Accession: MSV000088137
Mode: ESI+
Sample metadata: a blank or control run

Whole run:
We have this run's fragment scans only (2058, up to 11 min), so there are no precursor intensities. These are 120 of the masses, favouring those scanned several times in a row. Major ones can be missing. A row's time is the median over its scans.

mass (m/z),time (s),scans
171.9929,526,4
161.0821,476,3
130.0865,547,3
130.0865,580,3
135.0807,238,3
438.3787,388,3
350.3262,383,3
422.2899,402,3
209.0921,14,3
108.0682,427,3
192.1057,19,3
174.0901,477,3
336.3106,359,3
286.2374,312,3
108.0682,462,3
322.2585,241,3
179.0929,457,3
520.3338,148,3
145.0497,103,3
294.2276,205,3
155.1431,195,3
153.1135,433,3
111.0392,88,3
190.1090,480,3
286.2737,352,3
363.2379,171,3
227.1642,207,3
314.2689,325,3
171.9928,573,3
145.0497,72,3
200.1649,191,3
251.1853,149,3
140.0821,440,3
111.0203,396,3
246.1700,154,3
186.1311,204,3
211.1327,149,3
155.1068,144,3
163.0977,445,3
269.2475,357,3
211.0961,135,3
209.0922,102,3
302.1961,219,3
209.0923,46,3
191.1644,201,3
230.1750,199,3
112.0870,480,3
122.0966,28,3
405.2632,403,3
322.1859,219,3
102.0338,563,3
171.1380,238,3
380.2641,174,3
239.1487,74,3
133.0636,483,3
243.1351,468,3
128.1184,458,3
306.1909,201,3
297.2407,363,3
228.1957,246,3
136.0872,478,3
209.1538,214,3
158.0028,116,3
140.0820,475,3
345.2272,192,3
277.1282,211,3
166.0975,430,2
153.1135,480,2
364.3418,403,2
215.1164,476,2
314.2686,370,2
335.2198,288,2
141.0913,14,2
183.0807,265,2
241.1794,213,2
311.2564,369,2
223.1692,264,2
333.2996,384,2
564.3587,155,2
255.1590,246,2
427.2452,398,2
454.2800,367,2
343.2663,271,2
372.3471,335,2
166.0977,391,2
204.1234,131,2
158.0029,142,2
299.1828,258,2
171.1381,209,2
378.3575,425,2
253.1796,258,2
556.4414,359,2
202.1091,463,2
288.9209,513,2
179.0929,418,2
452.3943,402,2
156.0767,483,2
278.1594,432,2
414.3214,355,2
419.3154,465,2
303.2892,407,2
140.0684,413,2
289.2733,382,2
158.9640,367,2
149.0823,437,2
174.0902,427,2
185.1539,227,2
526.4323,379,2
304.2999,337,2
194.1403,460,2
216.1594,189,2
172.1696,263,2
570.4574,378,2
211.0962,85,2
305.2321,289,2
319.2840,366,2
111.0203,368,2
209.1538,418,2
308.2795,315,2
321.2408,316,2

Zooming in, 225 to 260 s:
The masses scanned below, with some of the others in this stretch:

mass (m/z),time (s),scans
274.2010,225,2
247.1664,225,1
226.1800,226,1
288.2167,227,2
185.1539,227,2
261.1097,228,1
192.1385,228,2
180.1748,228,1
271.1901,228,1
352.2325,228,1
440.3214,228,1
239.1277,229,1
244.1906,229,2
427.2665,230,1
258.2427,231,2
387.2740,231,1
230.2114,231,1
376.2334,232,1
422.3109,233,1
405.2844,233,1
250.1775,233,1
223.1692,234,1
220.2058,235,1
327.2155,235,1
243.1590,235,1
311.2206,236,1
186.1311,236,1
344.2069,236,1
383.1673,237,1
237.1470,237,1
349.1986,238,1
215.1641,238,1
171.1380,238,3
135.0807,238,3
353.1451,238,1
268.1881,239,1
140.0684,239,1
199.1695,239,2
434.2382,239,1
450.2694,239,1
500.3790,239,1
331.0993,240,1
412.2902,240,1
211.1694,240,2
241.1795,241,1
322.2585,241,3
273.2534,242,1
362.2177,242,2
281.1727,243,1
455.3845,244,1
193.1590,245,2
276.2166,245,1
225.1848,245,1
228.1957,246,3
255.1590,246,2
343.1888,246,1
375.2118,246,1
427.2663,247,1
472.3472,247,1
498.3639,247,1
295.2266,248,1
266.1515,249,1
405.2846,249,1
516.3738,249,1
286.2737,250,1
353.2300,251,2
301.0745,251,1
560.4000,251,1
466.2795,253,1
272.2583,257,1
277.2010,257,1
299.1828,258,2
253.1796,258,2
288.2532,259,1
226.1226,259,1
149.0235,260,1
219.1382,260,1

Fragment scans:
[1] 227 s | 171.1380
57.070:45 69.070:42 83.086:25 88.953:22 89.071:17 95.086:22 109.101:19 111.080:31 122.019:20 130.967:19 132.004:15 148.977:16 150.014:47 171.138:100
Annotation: Likely formula C10H18O2 ([M+H]+, ion C10H19O2+).
Fragment ions:
- 57.070: C4H9+ (loss of C6H10O2)
- 69.070: C5H9+ (loss of C5H10O2)
- 83.086: C6H11+ (loss of C4H8O2)
- 95.086: C7H11+ (loss of C3H8O2)
- 109.101: C8H13+ (loss of C2H6O2)
- 111.080: C7H11O+ (loss of C3H8O)
- 171.138: precursor

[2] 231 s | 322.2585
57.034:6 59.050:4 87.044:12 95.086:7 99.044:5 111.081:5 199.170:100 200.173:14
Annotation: The ion is C16H36NO5+. Much of the strong signal is not assigned to this ion.

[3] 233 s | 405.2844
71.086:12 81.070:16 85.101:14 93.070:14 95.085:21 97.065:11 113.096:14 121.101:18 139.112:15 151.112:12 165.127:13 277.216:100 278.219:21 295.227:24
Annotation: Tentatively the lipid MG 18:1;O3 (C21H40O7, [M+H]+).
Fragment ions:
- 71.086: C5H11+
- 81.070: C6H9+
- 85.101: C6H13+
- 93.070: C7H9+
- 95.085: C7H11+
- 97.065: C6H9O+
- 113.096: C7H13O+
- 121.101: C9H13+
- 139.112: C9H15O+
- 151.112: C10H15O+
- 165.127: C11H17O+
- 277.216: C18H29O2+
- 295.227: C18H31O3+

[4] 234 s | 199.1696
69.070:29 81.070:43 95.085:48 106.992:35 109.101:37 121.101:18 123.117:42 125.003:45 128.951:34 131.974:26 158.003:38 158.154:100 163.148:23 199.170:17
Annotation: The ion is C12H23O2+. This scan alone may not settle the call. Much of the strong signal is not assigned to this ion.

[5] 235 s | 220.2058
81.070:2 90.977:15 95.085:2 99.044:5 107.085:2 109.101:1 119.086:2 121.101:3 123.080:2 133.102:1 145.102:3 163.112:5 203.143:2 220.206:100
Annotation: Ion formula probably C15H26N+.

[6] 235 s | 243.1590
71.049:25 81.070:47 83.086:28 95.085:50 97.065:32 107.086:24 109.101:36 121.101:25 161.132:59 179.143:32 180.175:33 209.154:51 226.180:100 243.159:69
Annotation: The ion is C13H23O4+.
Fragment ions:
- 71.049: C4H7O+ (loss of C9H16O3)
- 81.070: C6H9+ (loss of C7H14O4)
- 83.086: C6H11+ (loss of C7H12O4)
- 95.085: C7H11+ (loss of C6H12O4)
- 97.065: C6H9O+ (loss of C7H14O3)
- 107.086: C8H11+ (loss of C5H12O4)
- 109.101: C8H13+ (loss of C5H10O4)
- 121.101: C9H13+ (loss of C4H10O4)
- 161.132: C12H17+
- 179.143: C12H19O+ (loss of CH2O2 + H2O)
- 243.159: precursor

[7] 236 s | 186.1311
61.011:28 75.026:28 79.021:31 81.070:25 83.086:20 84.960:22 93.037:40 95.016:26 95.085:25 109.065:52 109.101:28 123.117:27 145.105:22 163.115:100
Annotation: Small ions: 123.117 C9H15+, 109.101 C8H13+, 95.085 C7H11+, 83.086 C6H11+, 81.070 C6H9+.

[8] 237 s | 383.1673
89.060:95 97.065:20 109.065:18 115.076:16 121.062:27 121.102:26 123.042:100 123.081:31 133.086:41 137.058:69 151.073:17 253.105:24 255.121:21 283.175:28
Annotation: Ion formula probably C17H28NaO8+.
Fragment ions:
- 89.060: C4H9O2+
- 97.065: C6H9O+
- 109.065: C7H9O+
- 115.076: C6H11O2+
- 121.062: C6H10NaO+
- 121.102: C9H13+
- 123.042: C5H8NaO2+
- 133.086: C6H13O3+
- 137.058: C6H10NaO2+
- 151.073: C7H12NaO2+
- 253.105: C11H18NaO5+ (loss of C6H10O3)
- 255.121: C11H20NaO5+ (loss of C6H8O3)

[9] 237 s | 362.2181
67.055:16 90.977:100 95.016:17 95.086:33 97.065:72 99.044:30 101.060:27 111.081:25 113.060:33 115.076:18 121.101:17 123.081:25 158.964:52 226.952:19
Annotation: Likely formula C17H28O7 ([M+NH4]+, ion C17H32NO7+).
Fragment ions:
- 67.055: C5H7+
- 95.086: C7H11+
- 97.065: C6H9O+
- 99.044: C5H7O2+
- 101.060: C5H9O2+
- 111.081: C7H11O+
- 113.060: C6H9O2+
- 115.076: C6H11O2+
- 121.101: C9H13+

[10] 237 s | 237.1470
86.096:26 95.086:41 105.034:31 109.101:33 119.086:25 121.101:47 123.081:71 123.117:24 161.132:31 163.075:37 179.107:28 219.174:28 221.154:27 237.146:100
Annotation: Small ions: 161.132 C12H17+, 123.117 C9H15+, 121.101 C9H13+, 119.086 C9H11+, 109.101 C8H13+, 95.086 C7H11+, 86.096 C5H12N+. Often a marker: 86.096 (leucine or isoleucine immonium); isomers are possible.

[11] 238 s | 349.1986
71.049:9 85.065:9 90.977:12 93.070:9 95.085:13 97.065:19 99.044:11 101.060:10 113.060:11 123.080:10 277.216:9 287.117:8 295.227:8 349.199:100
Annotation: Likely formula C18H30O5 ([M+Na]+, ion C18H30NaO5+). Another ion of the same compound would help confirm this.
Fragment ions:
- 71.049: C4H7O+
- 85.065: C5H9O+
- 93.070: C7H9+
- 95.085: C7H11+
- 97.065: C6H9O+
- 99.044: C5H7O2+
- 101.060: C5H9O2+
- 113.060: C6H9O2+
- 349.199: precursor

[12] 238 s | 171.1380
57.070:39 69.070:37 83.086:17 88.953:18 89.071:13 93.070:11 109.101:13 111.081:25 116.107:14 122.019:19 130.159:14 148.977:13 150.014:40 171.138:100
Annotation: Likely formula C10H18O2 ([M+H]+, ion C10H19O2+).
Fragment ions:
- 57.070: C4H9+ (loss of C6H10O2)
- 69.070: C5H9+ (loss of C5H10O2)
- 83.086: C6H11+ (loss of C4H8O2)
- 93.070: C7H9+
- 109.101: C8H13+ (loss of C2H6O2)
- 111.081: C7H11O+ (loss of C3H8O)
- 171.138: precursor

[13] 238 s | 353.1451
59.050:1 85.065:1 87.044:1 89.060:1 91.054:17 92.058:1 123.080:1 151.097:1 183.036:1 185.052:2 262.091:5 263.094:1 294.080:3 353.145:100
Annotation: Likely Benzyltriphenylphosphonium, c1ccc(C[P+](c2ccccc2)(c2ccccc2)c2ccccc2)cc1 (C25H22P, [M]+).

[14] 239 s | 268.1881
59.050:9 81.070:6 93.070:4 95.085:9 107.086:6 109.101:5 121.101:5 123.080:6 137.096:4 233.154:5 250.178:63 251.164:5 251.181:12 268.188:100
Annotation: Neutral losses: H2O to 250.178. Small ions: 59.050 C3H7O+. Candidate ion formulas, none certain: C13H27NNaO3+, score 0.37.

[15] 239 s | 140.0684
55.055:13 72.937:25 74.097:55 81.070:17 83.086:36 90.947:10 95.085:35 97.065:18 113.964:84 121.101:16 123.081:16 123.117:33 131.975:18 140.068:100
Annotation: Ion formula probably C5H11NNaO2+. This spectrum alone may not be enough to confirm it. Much of the strong signal is not assigned to this ion.

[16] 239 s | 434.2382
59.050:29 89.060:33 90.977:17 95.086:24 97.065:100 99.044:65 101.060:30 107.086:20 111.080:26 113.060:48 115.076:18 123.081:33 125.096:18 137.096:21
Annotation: Ion formula probably C20H36NO9+.
Fragment ions:
- 59.050: C3H7O+
- 89.060: C4H9O2+
- 95.086: C7H11+
- 97.065: C6H9O+
- 99.044: C5H7O2+
- 101.060: C5H9O2+
- 107.086: C8H11+
- 111.080: C7H11O+
- 113.060: C6H9O2+
- 115.076: C6H11O2+
- 125.096: C8H13O+
- 137.096: C9H13O+

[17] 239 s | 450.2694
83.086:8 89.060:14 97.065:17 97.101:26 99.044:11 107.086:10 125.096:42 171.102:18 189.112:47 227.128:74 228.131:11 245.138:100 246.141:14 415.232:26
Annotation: Ion formula probably C21H40NO9+.
Fragment ions:
- 83.086: C6H11+
- 89.060: C4H9O2+
- 97.065: C6H9O+
- 97.101: C7H13+
- 99.044: C5H7O2+
- 107.086: C8H11+
- 125.096: C8H13O+
- 171.102: C9H15O3+
- 189.112: C9H17O4+
- 227.128: C12H19O4+
- 245.138: C12H21O5+
- 415.232: C21H35O8+ (loss of H2O + NH3)

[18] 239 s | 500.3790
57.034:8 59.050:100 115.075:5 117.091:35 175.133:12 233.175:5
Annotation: Likely PPG (8), CC(O)COC(C)COC(C)COC(C)COC(C)COC(C)COC(C)COC(C)CO (C24H50O9, [M+NH4]+). Likely class: Organooxygen compounds.
Fragment ions:
- 57.034: C3H5O+
- 59.050: C3H7O+
- 115.075: C6H11O2+
- 117.091: C6H13O2+
- 175.133: C9H19O3+
- 233.175: C12H25O4+
Structure candidates for C24H50O9 [M+NH4]+, most likely first:
- PPG (8), CC(O)COC(C)COC(C)COC(C)COC(C)COC(C)COC(C)COC(C)CO: 0.72
- CC(O)COC(C)COC(C)COC(C)COCC(C)OCC(C)OCC(C)OCC(C)O: 0.06
- other: 0.22

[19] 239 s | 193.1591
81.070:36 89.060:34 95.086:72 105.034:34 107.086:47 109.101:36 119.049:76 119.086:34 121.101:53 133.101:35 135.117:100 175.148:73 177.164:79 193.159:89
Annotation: Likely formula C13H20O ([M+H]+, ion C13H21O+).
Fragment ions:
- 81.070: C6H9+ (loss of C7H12O)
- 95.086: C7H11+ (loss of C6H10O)
- 107.086: C8H11+ (loss of C5H10O)
- 109.101: C8H13+ (loss of C5H8O)
- 119.086: C9H11+ (loss of C4H10O)
- 121.101: C9H13+ (loss of C4H8O)
- 133.101: C10H13+ (loss of C3H8O)
- 135.117: C10H15+ (loss of C3H6O)
- 175.148: C13H19+ (loss of H2O)
- 193.159: precursor
Structure candidates for C13H20O [M+H]+, most likely first:
- CC(=O)CCC1=C(C)C=CCC1(C)C: 0.13
- 3-Carene, 10-(acetylmethyl)-, CC(=O)CCC1=CCC2C(C1)C2(C)C: 0.03
- other: 0.84

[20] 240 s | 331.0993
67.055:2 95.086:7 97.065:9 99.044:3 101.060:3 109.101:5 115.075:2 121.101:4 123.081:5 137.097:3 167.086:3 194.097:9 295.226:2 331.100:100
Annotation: Small ions: 137.097 C9H13O+, 121.101 C9H13+, 115.075 C6H11O2+, 109.101 C8H13+, 101.060 C5H9O2+, 99.044 C5H7O2+, 97.065 C6H9O+, 95.086 C7H11+, 67.055 C5H7+. Candidate ion formulas, none certain: C16H13F2N4O2+, score 0.10.

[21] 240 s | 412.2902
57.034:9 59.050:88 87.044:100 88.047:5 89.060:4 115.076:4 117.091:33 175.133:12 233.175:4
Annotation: Ion formula probably C19H42NO8+.
Fragment ions:
- 57.034: C3H5O+
- 59.050: C3H7O+
- 87.044: C4H7O2+
- 89.060: C4H9O2+
- 115.076: C6H11O2+
- 117.091: C6H13O2+
- 175.133: C9H19O3+
- 233.175: C12H25O4+ (loss of C7H17NO4)
Structure candidates for C19H38O8 [M+NH4]+, most likely first:
- CC(COC(C)COC(C)COC(C)COC(C)COC(C)CO)OC=O (in silico): 0.10
- CC(O)COC(C)COC(C)COC(C)COC(C)COC(C)COC=O (in silico): 0.06
- other: 0.84

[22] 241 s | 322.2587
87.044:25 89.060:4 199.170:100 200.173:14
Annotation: The ion is C16H36NO5+. Much of the strong signal is not assigned to this ion.

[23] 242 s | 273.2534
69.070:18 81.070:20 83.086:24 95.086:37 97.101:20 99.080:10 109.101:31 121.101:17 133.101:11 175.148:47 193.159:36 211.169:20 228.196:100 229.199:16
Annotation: Ion formula probably C15H33N2O2+. This spectrum alone may not be enough to confirm it.
Fragment ions:
- 69.070: C5H9+
- 81.070: C6H9+
- 83.086: C6H11+ (loss of C9H22N2O2)
- 95.086: C7H11+
- 97.101: C7H13+ (loss of C8H20N2O2)
- 99.080: C6H11O+ (loss of C9H22N2O)
- 109.101: C8H13+
- 121.101: C9H13+
- 133.101: C10H13+
- 228.196: C13H26NO2+ (loss of C2H7N)

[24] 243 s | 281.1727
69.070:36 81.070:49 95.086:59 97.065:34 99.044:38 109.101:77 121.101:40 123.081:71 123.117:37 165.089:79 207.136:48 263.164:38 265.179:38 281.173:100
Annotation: Likely formula C14H26O4 ([M+Na]+, ion C14H26NaO4+). Another ion of the same compound would help confirm this.
Fragment ions:
- 69.070: C5H9+
- 81.070: C6H9+
- 95.086: C7H11+ (loss of C7H15NaO4)
- 97.065: C6H9O+ (loss of C8H17NaO3)
- 99.044: C5H7O2+ (loss of C9H19NaO2)
- 109.101: C8H13+ (loss of C6H13NaO4)
- 121.101: C9H13+
- 123.117: C9H15+ (loss of C5H11NaO4)
- 165.089: C8H14NaO2+ (loss of C6H12O2)
- 207.136: C11H20NaO2+ (loss of C3H6O2)
- 281.173: precursor

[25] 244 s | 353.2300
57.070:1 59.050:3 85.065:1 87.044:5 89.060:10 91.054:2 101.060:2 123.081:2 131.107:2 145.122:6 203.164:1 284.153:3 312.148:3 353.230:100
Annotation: Ion formula probably C18H34NaO5+. This scan alone may not settle the call.
Fragment ions:
- 57.070: C4H9+
- 59.050: C3H7O+
- 85.065: C5H9O+
- 87.044: C4H7O2+
- 91.054: C7H7+
- 101.060: C5H9O2+
- 131.107: C7H15O2+
- 145.122: C8H17O2+
- 203.164: C11H23O3+ (loss of C7H11NaO2)
- 353.230: precursor

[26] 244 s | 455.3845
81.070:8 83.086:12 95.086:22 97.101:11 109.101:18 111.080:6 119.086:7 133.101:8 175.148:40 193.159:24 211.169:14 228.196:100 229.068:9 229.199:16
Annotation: Ion formula probably C26H51N2O4+.
Fragment ions:
- 81.070: C6H9+
- 83.086: C6H11+
- 95.086: C7H11+
- 97.101: C7H13+
- 109.101: C8H13+
- 111.080: C7H11O+
- 119.086: C9H11+
- 133.101: C10H13+
- 175.148: C13H19+
- 193.159: C13H21O+
- 211.169: C13H23O2+
- 228.196: C13H26NO2+

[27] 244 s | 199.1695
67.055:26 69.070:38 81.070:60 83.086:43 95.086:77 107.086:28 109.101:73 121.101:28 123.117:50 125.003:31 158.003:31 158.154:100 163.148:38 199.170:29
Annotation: The ion is C12H23O2+. May be an in-source fragment.
Fragment ions:
- 67.055: C5H7+ (loss of C7H16O2)
- 69.070: C5H9+ (loss of C7H14O2)
- 81.070: C6H9+ (loss of C6H14O2)
- 83.086: C6H11+ (loss of C6H12O2)
- 95.086: C7H11+ (loss of C5H12O2)
- 107.086: C8H11+
- 109.101: C8H13+ (loss of C4H10O2)
- 121.101: C9H13+
- 123.117: C9H15+ (loss of C3H8O2)
- 163.148: C12H19+ (loss of 2 H2O)
- 199.170: precursor

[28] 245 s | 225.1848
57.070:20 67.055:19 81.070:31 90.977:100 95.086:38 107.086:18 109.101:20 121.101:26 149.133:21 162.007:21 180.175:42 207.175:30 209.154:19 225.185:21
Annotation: The ion is C14H25O2+.
Fragment ions:
- 57.070: C4H9+ (loss of C10H16O2)
- 67.055: C5H7+ (loss of C9H18O2)
- 81.070: C6H9+ (loss of C8H16O2)
- 95.086: C7H11+ (loss of C7H14O2)
- 107.086: C8H11+ (loss of C6H14O2)
- 109.101: C8H13+ (loss of C6H12O2)
- 121.101: C9H13+ (loss of C5H12O2)
- 149.133: C11H17+ (loss of C3H8O2)
- 207.175: C14H23O+ (loss of H2O)
- 209.154: C13H21O2+ (loss of CH4)
- 225.185: precursor

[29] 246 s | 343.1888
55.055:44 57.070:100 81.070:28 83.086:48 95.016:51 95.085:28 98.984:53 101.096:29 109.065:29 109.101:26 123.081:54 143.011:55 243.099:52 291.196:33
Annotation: [M+H]+ of C14H31O7P; a weak lead is bis(2-butoxyethyl) 2-hydroxyethyl phosphate, CCCCOCCOP(=O)(OCCO)OCCOCCCC or something close to it.
Fragment ions:
- 55.055: C4H7+
- 57.070: C4H9+
- 81.070: C6H9+
- 83.086: C6H11+
- 95.085: C7H11+
- 98.984: H4O4P+
- 101.096: C6H13O+
- 109.065: C7H9O+
- 109.101: C8H13+
- 143.011: C2H8O5P+
- 243.099: C8H20O6P+ (loss of C6H12O)
Structure candidates for C14H31O7P [M+H]+, most likely first:
- bis(2-butoxyethyl) 2-hydroxyethyl phosphate, CCCCOCCOP(=O)(OCCO)OCCOCCCC: 0.37
- CCCCOCCOCCOP(=O)(O)OCCOCCCC (in silico): 0.04
- other: 0.59

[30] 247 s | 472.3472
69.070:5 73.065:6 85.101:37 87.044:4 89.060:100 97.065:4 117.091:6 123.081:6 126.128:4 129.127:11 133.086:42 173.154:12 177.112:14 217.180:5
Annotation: Tentatively CCCCCCOCCOCCOCCOCCOCCOCCOCCOCCO (C22H46O9, [M+NH4]+).
Fragment ions:
- 69.070: C5H9+
- 73.065: C4H9O+
- 85.101: C6H13+
- 87.044: C4H7O2+
- 89.060: C4H9O2+
- 97.065: C6H9O+
- 117.091: C6H13O2+
- 129.127: C8H17O+
- 133.086: C6H13O3+
- 173.154: C10H21O2+
- 177.112: C8H17O4+
- 217.180: C12H25O3+
Structure candidates for C22H46O9 [M+NH4]+, most likely first:
- CCCCCCOCCOCCOCCOCCOCCOCCOCCOCCO: 0.57
- CCC(C)CCOCCOCCOCCOCCOCCOCCOCCOCCO: 0.08
- other: 0.35

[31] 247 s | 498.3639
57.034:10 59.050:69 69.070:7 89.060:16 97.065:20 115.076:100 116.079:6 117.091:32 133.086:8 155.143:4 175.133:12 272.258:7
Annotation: Likely formula C24H48O9 ([M+NH4]+, ion C24H52NO9+).
Fragment ions:
- 57.034: C3H5O+
- 59.050: C3H7O+
- 69.070: C5H9+
- 89.060: C4H9O2+
- 97.065: C6H9O+
- 115.076: C6H11O2+
- 117.091: C6H13O2+
- 133.086: C6H13O3+
- 155.143: C10H19O+
- 175.133: C9H19O3+
- 272.258: C16H34NO2+

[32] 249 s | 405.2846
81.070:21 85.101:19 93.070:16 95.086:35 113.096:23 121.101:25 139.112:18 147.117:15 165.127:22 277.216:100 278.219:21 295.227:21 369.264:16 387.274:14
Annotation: Tentatively the lipid MG 18:1;O3 (C21H40O7, [M+H]+).
Fragment ions:
- 81.070: C6H9+
- 85.101: C6H13+
- 93.070: C7H9+
- 95.086: C7H11+
- 113.096: C7H13O+
- 121.101: C9H13+
- 139.112: C9H15O+
- 147.117: C11H15+
- 165.127: C11H17O+
- 277.216: C18H29O2+
- 295.227: C18H31O3+
- 369.264: C21H37O5+ (loss of 2 H2O)
- 387.274: C21H39O6+ (loss of H2O)

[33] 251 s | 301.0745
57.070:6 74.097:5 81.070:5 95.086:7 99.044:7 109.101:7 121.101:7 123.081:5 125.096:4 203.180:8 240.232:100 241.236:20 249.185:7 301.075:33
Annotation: Small ions: 121.101 C9H13+, 109.101 C8H13+, 99.044 C5H7O2+, 95.086 C7H11+, 57.070 C4H9+.

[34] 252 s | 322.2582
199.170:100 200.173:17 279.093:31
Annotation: Likely formula C16H32O5 ([M+NH4]+, ion C16H36NO5+). Much of the strong signal is not assigned to this ion.

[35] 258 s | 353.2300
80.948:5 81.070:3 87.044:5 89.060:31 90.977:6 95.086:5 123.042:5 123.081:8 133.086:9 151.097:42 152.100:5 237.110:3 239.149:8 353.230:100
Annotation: Likely formula C18H34O5 ([M+Na]+, ion C18H34NaO5+).
Fragment ions:
- 81.070: C6H9+
- 87.044: C4H7O2+
- 95.086: C7H11+
- 123.042: C5H8NaO2+
- 151.097: C6H15O4+
- 237.110: C11H18NaO4+ (loss of C7H16O)
- 353.230: precursor

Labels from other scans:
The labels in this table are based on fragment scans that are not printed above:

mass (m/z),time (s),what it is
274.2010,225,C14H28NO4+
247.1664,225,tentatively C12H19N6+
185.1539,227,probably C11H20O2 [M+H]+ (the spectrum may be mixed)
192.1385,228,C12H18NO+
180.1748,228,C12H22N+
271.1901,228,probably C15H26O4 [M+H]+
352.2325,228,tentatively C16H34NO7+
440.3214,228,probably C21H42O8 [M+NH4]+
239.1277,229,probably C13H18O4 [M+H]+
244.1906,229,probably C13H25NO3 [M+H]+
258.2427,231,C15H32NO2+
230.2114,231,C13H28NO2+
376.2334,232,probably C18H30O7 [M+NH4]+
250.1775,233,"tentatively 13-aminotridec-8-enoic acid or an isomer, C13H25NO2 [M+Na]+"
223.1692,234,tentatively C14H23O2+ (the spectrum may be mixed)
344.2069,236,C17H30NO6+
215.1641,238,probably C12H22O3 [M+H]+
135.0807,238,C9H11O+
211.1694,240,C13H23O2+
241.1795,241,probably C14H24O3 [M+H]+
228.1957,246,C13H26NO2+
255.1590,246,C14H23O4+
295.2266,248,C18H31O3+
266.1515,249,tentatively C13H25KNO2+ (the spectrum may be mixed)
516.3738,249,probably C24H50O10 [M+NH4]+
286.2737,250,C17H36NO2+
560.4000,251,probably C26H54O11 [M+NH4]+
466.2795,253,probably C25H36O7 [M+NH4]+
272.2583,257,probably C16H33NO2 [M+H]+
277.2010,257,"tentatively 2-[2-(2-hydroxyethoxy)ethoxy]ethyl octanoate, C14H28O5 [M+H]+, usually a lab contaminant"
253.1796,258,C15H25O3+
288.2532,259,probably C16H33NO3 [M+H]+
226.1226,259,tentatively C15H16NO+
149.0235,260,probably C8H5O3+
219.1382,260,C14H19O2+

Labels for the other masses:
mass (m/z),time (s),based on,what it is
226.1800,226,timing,probably [M+H-H2O]+ of the molecule that gives 244.1906 (C13H25NO3)
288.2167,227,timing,probably [M+NH4]+ of the molecule that gives 271.1901 (C15H26O4)
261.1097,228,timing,probably [M+Na]+ of the molecule that gives 239.1277 (C13H18O4)
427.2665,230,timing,probably [M+Na]+ of the molecule that gives 405.2844 (tentatively MG 18:1;O3)
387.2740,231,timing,probably [M+H-H2O]+ of the molecule that gives 405.2844 (tentatively MG 18:1;O3)
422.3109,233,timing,probably [M+NH4]+ of the molecule that gives 405.2844 (tentatively MG 18:1;O3)
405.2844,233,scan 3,"tentatively MG 18:1;O3, C21H40O7 [M+H]+"
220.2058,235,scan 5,tentatively C15H26N+
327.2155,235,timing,probably [M+H]+ of the molecule that gives 349.1986 (C18H30O5)
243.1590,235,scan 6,C13H23O4+
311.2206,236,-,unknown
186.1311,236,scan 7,unknown
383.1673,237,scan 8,tentatively C17H28NaO8+
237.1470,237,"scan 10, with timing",probably [M+Na]+ of the molecule that gives 215.1641 (C12H22O3)
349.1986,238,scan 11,probably C18H30O5 [M+Na]+
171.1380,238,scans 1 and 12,probably C10H18O2 [M+H]+
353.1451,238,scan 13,"likely Benzyltriphenylphosphonium, C25H22P [M]+, usually a lab contaminant"
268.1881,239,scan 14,unknown
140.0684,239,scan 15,tentatively C5H11NNaO2+ (the spectrum may be mixed)
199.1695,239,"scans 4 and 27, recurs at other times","probably C12H23O2+ (the spectrum may be mixed) (perhaps background, or a peak's tail)"
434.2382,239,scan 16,tentatively C20H36NO9+
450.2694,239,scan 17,tentatively C21H40NO9+
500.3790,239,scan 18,"likely PPG (8), C24H50O9 [M+NH4]+, usually a lab contaminant"
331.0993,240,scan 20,unknown
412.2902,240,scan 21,tentatively C19H42NO8+
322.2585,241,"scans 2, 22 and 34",probably C16H32O5 [M+NH4]+ (the spectrum may be mixed)
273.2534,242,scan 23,tentatively C15H33N2O2+
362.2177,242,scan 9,probably C17H28O7 [M+NH4]+
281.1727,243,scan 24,probably C14H26O4 [M+Na]+
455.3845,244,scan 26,tentatively C26H51N2O4+
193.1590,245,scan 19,probably C13H20O [M+H]+
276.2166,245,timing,probably [M+NH4]+ of the molecule that gives 281.1727 (C14H26O4)
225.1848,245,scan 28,C14H25O2+
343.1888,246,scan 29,"tentatively bis(2-butoxyethyl) 2-hydroxyethyl phosphate or an isomer, C14H31O7P [M+H]+, usually a lab contaminant"
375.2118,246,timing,probably [M+2Na-H]+ of the molecule that gives 353.2300 (C18H34O5)
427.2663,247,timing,probably [M+Na]+ of the molecule that gives 405.2846 (tentatively MG 18:1;O3)
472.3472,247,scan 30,"tentatively CCCCCCOCCOCCOCCOCCOCCOCCOCCOCCO, C22H46O9 [M+NH4]+, usually a lab contaminant"
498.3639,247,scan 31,probably C24H48O9 [M+NH4]+
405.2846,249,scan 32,"tentatively MG 18:1;O3, C21H40O7 [M+H]+"
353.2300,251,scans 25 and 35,probably C18H34O5 [M+Na]+
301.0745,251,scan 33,unknown
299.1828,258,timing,"probably [M+Na]+ of the molecule that gives 277.2010 (tentatively 2-[2-(2-hydroxyethoxy)ethoxy]ethyl octanoate), usually a lab contaminant"

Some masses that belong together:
- At 228 s, 2 masses probably come from one molecule, C15H26O4: 271.1901 [M+H]+ and 288.2167 [M+NH4]+.
- At 229 s, 2 masses probably come from one molecule, C13H18O4: 239.1277 [M+H]+ and 261.1097 [M+Na]+.
- At 229 s, 2 masses probably come from one molecule, C13H25NO3: 244.1906 [M+H]+ and 226.1800 [M+H-H2O]+.
- At 233 s, 4 masses probably come from one molecule, tentatively MG 18:1;O3 (C21H40O7): 405.2844 [M+H]+, 427.2665 [M+Na]+, 422.3109 [M+NH4]+ and 387.2740 [M+H-H2O]+.
- At 238 s, 2 masses probably come from one molecule, C18H30O5: 349.1986 [M+Na]+ and 327.2155 [M+H]+.
- At 238 s, 2 masses probably come from one molecule, C12H22O3: 215.1641 [M+H]+ and 237.1470 [M+Na]+.
- At 243 s, 2 masses probably come from one molecule, C14H26O4: 281.1727 [M+Na]+ and 276.2166 [M+NH4]+.
- At 249 s, 2 masses probably come from one molecule, tentatively MG 18:1;O3 (C21H40O7): 405.2846 [M+H]+ and 427.2663 [M+Na]+.
- At 251 s, 2 masses probably come from one molecule, C18H34O5: 353.2300 [M+Na]+ and 375.2118 [M+2Na-H]+.
- At 257 s, 2 masses probably come from one molecule, tentatively 2-[2-(2-hydroxyethoxy)ethoxy]ethyl octanoate (C14H28O5), usually a lab contaminant: 277.2010 [M+H]+ and 299.1828 [M+Na]+.